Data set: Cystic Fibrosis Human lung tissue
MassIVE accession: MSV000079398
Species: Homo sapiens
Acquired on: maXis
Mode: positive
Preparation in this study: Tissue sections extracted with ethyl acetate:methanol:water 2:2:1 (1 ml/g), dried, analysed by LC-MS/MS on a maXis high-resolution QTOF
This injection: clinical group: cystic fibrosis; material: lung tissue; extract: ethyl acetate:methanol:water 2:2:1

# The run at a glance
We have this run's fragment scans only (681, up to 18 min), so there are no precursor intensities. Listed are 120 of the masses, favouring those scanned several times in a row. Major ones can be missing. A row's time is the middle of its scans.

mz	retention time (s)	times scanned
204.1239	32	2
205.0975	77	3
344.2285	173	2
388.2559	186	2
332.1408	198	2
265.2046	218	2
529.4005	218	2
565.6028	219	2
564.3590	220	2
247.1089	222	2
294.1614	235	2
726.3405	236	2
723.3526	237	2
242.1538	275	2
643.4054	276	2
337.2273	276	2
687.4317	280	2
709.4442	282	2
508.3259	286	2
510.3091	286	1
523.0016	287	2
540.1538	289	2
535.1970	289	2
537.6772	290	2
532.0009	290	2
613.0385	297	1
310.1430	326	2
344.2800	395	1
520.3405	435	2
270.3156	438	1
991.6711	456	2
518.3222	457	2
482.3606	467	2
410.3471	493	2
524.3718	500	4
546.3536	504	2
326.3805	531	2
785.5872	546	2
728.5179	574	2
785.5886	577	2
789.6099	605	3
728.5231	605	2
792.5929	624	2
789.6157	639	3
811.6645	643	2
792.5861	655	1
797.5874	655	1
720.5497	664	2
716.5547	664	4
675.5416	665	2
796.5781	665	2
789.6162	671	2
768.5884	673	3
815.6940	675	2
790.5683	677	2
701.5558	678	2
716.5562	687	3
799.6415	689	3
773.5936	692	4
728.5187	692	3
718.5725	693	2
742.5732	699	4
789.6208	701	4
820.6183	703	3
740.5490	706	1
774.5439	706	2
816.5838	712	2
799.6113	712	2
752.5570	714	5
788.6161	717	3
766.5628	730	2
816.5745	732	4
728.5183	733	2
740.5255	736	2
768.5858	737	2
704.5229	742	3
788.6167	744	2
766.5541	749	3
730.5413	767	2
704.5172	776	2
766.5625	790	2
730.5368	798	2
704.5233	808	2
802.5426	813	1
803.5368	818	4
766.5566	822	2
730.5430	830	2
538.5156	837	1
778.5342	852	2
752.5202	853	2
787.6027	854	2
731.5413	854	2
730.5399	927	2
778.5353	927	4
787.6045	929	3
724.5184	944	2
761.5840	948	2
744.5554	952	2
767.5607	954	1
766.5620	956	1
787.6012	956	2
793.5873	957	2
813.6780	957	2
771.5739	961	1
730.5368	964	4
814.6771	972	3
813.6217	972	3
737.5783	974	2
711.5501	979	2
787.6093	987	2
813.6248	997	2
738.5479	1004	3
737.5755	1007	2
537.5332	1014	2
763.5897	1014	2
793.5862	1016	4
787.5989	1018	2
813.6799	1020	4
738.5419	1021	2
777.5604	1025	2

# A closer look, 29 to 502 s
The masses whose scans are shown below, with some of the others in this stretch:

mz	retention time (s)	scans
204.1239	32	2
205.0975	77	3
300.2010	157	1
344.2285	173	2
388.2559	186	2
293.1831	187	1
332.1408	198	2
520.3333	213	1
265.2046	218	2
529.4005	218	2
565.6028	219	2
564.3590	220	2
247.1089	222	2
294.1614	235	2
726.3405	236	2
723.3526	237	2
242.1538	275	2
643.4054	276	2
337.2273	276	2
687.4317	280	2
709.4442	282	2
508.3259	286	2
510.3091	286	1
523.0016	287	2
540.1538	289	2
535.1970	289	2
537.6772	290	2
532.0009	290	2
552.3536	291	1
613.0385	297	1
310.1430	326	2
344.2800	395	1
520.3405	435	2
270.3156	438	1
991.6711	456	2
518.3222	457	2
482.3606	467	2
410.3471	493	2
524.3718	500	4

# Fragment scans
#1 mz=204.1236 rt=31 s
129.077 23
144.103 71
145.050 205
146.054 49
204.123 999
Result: The ion is C9H18NO4+.
Peak assignments:
m/z 144.103 C7H14NO2+ loss of C2H4O2
m/z 145.050 C6H9O4+ loss of C3H9N
m/z 204.123 C9H18NO4+ precursor

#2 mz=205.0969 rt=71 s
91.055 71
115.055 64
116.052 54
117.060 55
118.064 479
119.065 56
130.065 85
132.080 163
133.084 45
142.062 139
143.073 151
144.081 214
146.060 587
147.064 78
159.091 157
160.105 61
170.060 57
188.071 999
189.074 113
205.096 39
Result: Putatively Tryptophan (C11H12N2O2, [M+H]+): NC(Cc1c[nH]c2ccccc12)C(=O)O.
Peak assignments:
m/z 91.055 C7H7+ loss of C4H6N2O2
m/z 115.055 C9H7+ loss of C2H6N2O2
m/z 118.064 C8H8N+ from *c1c[nH]c2ccccc12
m/z 130.065 C9H8N+ indolylmethyl (quinolinium)
m/z 132.080 C9H10N+ from *Cc1c[nH]c2ccccc12
m/z 144.081 C10H10N+ loss of CH3NO2
m/z 146.060 C9H8NO+ loss of C2H5NO
m/z 159.091 C10H11N2+ tryptophan immonium
m/z 170.060 C11H8NO+ loss of H2O + NH3
m/z 188.071 C11H10NO2+ loss of NH3
m/z 205.096 C11H13N2O2+ precursor

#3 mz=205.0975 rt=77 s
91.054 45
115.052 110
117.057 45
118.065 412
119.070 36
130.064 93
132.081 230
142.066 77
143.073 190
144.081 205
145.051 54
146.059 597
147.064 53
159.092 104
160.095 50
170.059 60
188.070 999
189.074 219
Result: [M+H]+, C11H12N2O2, c1cccc2[nH]cc(CC(N)C(=O)O)c12, Tryptophan [level 2].
Peak assignments:
m/z 91.054 C7H7+ loss of C4H6N2O2
m/z 118.065 C8H8N+ from *c1c[nH]c2ccccc12
m/z 130.064 C9H8N+ indolylmethyl (quinolinium)
m/z 132.081 C9H10N+ from *Cc1c[nH]c2ccccc12
m/z 142.066 C10H8N+ loss of CH5NO2
m/z 144.081 C10H10N+ loss of CH3NO2
m/z 146.059 C9H8NO+ loss of C2H5NO
m/z 159.092 C10H11N2+ tryptophan immonium
m/z 170.059 C11H8NO+ loss of H2O + NH3
m/z 188.070 C11H10NO2+ loss of NH3

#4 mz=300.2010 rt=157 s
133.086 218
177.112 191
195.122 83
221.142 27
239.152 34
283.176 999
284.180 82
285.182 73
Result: Likely Hexaethylene glycol, OCCOCCOCCOCCOCCOCCO or a close isomer (C12H26O7, [M+NH4]+).
Ranked candidates for C12H26O7 [M+NH4]+:
48% Hexaethylene glycol, OCCOCCOCCOCCOCCOCCO
52% not listed
Peak assignments:
m/z 133.086 C6H13O3+
m/z 195.122 C8H19O5+ loss of C4H11NO2
m/z 283.176 C12H27O7+ loss of NH3

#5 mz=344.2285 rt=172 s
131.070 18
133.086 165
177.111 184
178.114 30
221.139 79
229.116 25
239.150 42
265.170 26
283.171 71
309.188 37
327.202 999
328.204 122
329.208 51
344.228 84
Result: heptaethylene glycol, OCCOCCOCCOCCOCCOCCOCCO; C14H30O8, [M+NH4]+. No standard was run. Class: Organooxygen compounds.
Ranked candidates for C14H30O8 [M+NH4]+:
95% heptaethylene glycol, OCCOCCOCCOCCOCCOCCOCCO
5% not listed
Peak assignments:
m/z 133.086 C6H13O3+ from *CCOCCOCCO
m/z 177.111 C8H17O4+ from *CCOCCOCCOCCO
m/z 239.150 C10H23O6+ from *OCCOCCOCCOCCOCCO
m/z 327.202 C14H31O8+ loss of NH3
m/z 344.228 C14H34NO8+ precursor

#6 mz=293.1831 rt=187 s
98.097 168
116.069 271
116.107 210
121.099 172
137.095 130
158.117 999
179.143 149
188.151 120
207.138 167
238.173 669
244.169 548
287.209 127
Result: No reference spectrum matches. No confident formula. Small ions: 116.069 C5H10NO2+, 98.097 C6H12N+.

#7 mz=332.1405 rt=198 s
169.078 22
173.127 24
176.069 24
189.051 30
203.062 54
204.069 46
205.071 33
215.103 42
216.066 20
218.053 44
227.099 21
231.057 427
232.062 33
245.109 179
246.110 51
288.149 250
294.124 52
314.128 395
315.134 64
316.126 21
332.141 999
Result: Ion C17H19FN3O3+, likely [M+H]+ of C17H18FN3O3; structure open.
Peak assignments:
m/z 176.069 C10H10NO2+ loss of C7H9FN2O
m/z 216.066 C12H10NO3+ loss of C5H9FN2
m/z 227.099 C14H12FN2+ loss of C3H7NO3
m/z 231.057 C12H8FN2O2+ loss of C5H11NO
m/z 288.149 C16H19FN3O+ loss of CO2
m/z 314.128 C17H17FN3O2+ loss of H2O
m/z 332.141 C17H19FN3O3+ precursor

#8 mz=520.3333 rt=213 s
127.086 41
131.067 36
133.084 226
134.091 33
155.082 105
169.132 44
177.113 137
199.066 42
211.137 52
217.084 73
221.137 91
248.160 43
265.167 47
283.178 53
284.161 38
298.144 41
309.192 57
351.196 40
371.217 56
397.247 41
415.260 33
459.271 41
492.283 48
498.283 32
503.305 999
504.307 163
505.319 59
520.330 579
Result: [M+NH4]+ of C22H46O12, probably undecaethylene glycol, OCCOCCOCCOCCOCCOCCOCCOCCOCCOCCOCCO. Class: Organooxygen compounds.
Ranked candidates for C22H46O12 [M+NH4]+:
81% undecaethylene glycol, OCCOCCOCCOCCOCCOCCOCCOCCOCCOCCOCCO
19% not listed
Peak assignments:
m/z 133.084 C6H13O3+ from *CCOCCOCCO
m/z 177.113 C8H17O4+ from *CCOCCOCCOCCO
m/z 217.084 C13H13O3+
m/z 221.137 C10H21O5+ from *CCOCCOCCOCCOCCO
m/z 503.305 C22H47O12+ loss of NH3
m/z 520.330 C22H50NO12+ precursor

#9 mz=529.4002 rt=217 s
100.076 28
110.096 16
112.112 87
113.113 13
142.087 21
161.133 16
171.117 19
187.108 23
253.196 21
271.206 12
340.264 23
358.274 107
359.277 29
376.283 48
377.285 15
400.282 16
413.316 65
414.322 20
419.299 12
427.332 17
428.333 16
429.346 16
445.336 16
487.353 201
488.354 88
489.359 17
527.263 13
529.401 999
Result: Rocuronium, C=CC[N+]1(C2CC3C4CCC5CC(O)C(N6CCOCC6)CC5(C)C4CCC3(C)C2OC(C)=O)CCCC1; C32H53N2O4, [M]+. No standard was run. Class: Steroids and steroid derivatives.
Ranked candidates for C32H53N2O4 [M]+:
92% Rocuronium, C=CC[N+]1(C2CC3C4CCC5CC(O)C(N6CCOCC6)CC5(C)C4CCC3(C)C2OC(C)=O)CCCC1
8% not listed
Peak assignments:
m/z 100.076 C5H10NO+ methylene-morpholinium
m/z 110.096 C7H12N+
m/z 112.112 C7H14N+
m/z 142.087 C7H12NO2+
m/z 161.133 C12H17+
m/z 171.117 C13H15+
m/z 187.108 C8H15N2O3+
m/z 253.196 C19H25+
m/z 271.206 C19H27O+
m/z 340.264 C23H34NO+ loss of C9H19NO3
m/z 358.274 C23H36NO2+ loss of C9H17NO2
m/z 376.283 C23H38NO3+ loss of C9H15NO
m/z 400.282 C25H38NO3+ loss of C7H15NO
m/z 419.299 C29H39O2+
m/z 427.332 C27H43N2O2+ loss of C5H10O2
m/z 428.333 C31H42N+
m/z 429.346 C27H45N2O2+ loss of C5H8O2
m/z 487.353 C29H47N2O4+ loss of C3H6
m/z 529.401 C32H53N2O4+ precursor

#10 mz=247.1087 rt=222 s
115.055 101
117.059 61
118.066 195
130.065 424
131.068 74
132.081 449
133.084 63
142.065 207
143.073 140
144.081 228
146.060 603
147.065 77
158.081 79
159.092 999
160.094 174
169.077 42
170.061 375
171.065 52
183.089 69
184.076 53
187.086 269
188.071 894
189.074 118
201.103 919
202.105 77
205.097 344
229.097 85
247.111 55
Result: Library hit: N-Acetyltryptophan; C13H14N2O3; [M+H]+; OC(=O)C(Cc1c[nH]c2ccccc12)NC(C)=O. Regioisomers cannot be ruled out by MS2.
Peak assignments:
m/z 115.055 C9H7+ loss of C4H8N2O3
m/z 118.066 C8H8N+ from *c1c[nH]c2ccccc12
m/z 130.065 C9H8N+ indolylmethyl (quinolinium)
m/z 132.081 C9H10N+ from *Cc1c[nH]c2ccccc12
m/z 142.065 C10H8N+ loss of C3H7NO3
m/z 144.081 C10H10N+ loss of C3H5NO3
m/z 146.060 C9H8NO+ loss of C4H7NO2
m/z 158.081 C7H12NO3+ loss of C6H3N
m/z 159.092 C10H11N2+ tryptophan immonium
m/z 169.077 C11H9N2+ loss of C2H6O3
m/z 170.061 C11H8NO+ loss of C2H7NO2
m/z 187.086 C11H11N2O+ loss of C2H4O2
m/z 188.071 C11H10NO2+ from *C(Cc1c[nH]c2ccccc12)C(=O)O
m/z 201.103 C12H13N2O+ loss of CH2O2
m/z 205.097 C11H13N2O2+ loss of C2H2O
m/z 229.097 C13H13N2O2+ loss of H2O

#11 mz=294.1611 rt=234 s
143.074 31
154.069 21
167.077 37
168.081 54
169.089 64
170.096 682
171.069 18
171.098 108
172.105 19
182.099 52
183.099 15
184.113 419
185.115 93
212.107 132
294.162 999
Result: [M+H]+ of ondansetron (C18H19N3O); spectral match. c1cn(CC2CCc3c(c4ccccc4n3C)C2=O)c(C)n1.
Peak assignments:
m/z 168.081 C12H10N+ loss of C6H10N2O
m/z 170.096 C12H12N+ loss of C6H8N2O
m/z 184.113 C13H14N+ loss of C5H6N2O
m/z 212.107 C14H14NO+ from *CC1CCc2c(c3ccccc3n2C)C1=O
m/z 294.162 C18H20N3O+ precursor

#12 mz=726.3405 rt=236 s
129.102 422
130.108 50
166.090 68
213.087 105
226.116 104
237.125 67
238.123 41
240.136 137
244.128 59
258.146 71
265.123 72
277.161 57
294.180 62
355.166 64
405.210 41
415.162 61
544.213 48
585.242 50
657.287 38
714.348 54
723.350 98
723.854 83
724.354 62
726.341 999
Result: Formula C39H44FN7O6 ([M+H]+), rings plus double bonds: 21. No structure assigned.
Peak assignments:
m/z 129.102 C6H13N2O+
m/z 657.287 C35H38FN6O6+ loss of C4H7N
m/z 726.341 C39H45FN7O6+ precursor

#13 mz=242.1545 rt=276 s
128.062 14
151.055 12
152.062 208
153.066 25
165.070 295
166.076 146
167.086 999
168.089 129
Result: The ion is C16H20NO+.
Peak assignments:
m/z 165.070 C13H9+
m/z 167.086 C13H11+ loss of C3H9NO

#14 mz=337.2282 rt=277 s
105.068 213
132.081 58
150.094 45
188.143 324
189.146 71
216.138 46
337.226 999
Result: [M+H]+ of C22H28N2O; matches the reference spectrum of CCC(=O)N(c1ccccc1)C1CCN(CCc2ccccc2)CC1. Isomers are not excluded.
Peak assignments:
m/z 105.068 C8H9+ from *CCc1ccccc1
m/z 132.081 C9H10N+
m/z 188.143 C13H18N+ from *C1CCN(CCc2ccccc2)CC1
m/z 216.138 C14H18NO+ loss of C8H11N
m/z 337.226 C22H29N2O+ precursor

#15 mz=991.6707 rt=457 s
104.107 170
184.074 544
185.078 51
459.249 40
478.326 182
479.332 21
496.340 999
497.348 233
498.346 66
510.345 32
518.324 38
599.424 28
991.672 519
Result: The ion is C48H101N2O14P2+.
Peak assignments:
m/z 104.107 C5H14NO+
m/z 991.672 C48H101N2O14P2+ precursor

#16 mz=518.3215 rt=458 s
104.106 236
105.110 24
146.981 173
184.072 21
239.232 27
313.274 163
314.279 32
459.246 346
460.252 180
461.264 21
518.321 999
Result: Level 3: C24H50NO7P | [M+Na]+ | LPC 16:0 or isomer.
Peak assignments:
m/z 104.106 C5H14NO+
m/z 146.981 C2H5NaO4P+
m/z 313.274 C19H37O3+
m/z 459.246 C21H41NaO7P+ loss of C3H9N
m/z 518.321 C24H50NNaO7P+ precursor

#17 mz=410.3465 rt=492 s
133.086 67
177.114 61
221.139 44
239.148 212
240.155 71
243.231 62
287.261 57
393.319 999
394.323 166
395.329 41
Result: Ion C21H48NO6+, likely [M+NH4]+ of C21H44O6; structure open. Class: Organooxygen compounds.
Ranked candidates for C21H44O6 [M+NH4]+:
45% 2-[2-[2-[2-(2-undecoxyethoxy)ethoxy]ethoxy]ethoxy]ethanol, CCCCCCCCCCCOCCOCCOCCOCCOCCO
9% CC(C)CCCCCCCCOCCOCCOCCOCCOCCO
7% CCC(C)CCCCCCCOCCOCCOCCOCCOCCO
4% CCCCCCCC(C)CCOCCOCCOCCOCCOCCO
35% not listed
Peak assignments:
m/z 239.148 C10H23O6+ loss of C11H25N
m/z 393.319 C21H45O6+ loss of NH3

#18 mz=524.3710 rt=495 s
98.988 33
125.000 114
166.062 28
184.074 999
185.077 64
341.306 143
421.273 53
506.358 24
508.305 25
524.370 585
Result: The ion is C26H55NO7P+.
Peak assignments:
m/z 341.306 C21H41O3+ loss of C5H14NO4P
m/z 421.273 C21H42O6P+ loss of C5H13NO
m/z 524.370 C26H55NO7P+ precursor

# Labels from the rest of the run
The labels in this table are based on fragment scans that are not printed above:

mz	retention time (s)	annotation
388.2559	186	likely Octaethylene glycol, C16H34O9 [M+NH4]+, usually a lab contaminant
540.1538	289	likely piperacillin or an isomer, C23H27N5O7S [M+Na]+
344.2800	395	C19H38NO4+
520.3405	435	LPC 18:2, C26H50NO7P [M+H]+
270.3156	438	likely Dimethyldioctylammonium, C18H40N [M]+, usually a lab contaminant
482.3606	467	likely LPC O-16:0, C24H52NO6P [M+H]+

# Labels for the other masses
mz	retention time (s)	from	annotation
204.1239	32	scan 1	C9H18NO4+
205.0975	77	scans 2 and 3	putatively Tryptophan, C11H12N2O2 [M+H]+
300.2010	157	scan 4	likely Hexaethylene glycol or an isomer, C12H26O7 [M+NH4]+, usually a lab contaminant
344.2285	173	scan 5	heptaethylene glycol, C14H30O8 [M+NH4]+, usually a lab contaminant
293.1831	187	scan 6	unassigned
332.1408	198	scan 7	probably C17H18FN3O3 [M+H]+
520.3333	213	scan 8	likely undecaethylene glycol, C22H46O12 [M+NH4]+, usually a lab contaminant
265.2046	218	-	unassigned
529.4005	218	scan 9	Rocuronium, C32H53N2O4 [M]+
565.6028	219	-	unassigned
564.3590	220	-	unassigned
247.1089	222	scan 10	putatively N-Acetyltryptophan, C13H14N2O3 [M+H]+
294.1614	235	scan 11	putatively ondansetron, C18H19N3O [M+H]+
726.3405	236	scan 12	probably C39H44FN7O6 [M+H]+
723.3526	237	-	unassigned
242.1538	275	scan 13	C16H20NO+
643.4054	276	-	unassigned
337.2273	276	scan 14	putatively CCC(=O)N(c1ccccc1)C1CCN(CCc2ccccc2)CC1, C22H28N2O [M+H]+
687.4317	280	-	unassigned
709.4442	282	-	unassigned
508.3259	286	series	likely an ethoxylated polymer, one of a series 44.026 Da apart in neutral mass
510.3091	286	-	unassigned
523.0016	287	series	likely an ethoxylated polymer, one of a series 44.026 Da apart in neutral mass
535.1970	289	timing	probably [M+NH4]+ of the molecule that gives 540.1538 (likely piperacillin or an isomer)
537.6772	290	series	likely an ethoxylated polymer, one of a series 44.026 Da apart in neutral mass
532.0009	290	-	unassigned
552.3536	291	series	likely an ethoxylated polymer, one of a series 44.026 Da apart in neutral mass
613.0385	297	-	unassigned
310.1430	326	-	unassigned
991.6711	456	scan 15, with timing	probably [2M+H]+ of the molecule that gives 518.3222 (tentatively LPC 16:0 or an isomer)
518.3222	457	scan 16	tentatively LPC 16:0 or an isomer, C24H50NO7P [M+Na]+
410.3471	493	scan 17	probably C21H44O6 [M+NH4]+
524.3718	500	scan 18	C26H55NO7P+

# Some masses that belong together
- At 289 s, 2 masses probably come from one molecule, likely piperacillin or an isomer (C23H27N5O7S): 540.1538 [M+Na]+ and 535.1970 [M+NH4]+.
- At 457 s, 2 masses probably come from one molecule, tentatively LPC 16:0 or an isomer (C24H50NO7P): 518.3222 [M+Na]+ and 991.6711 [2M+H]+.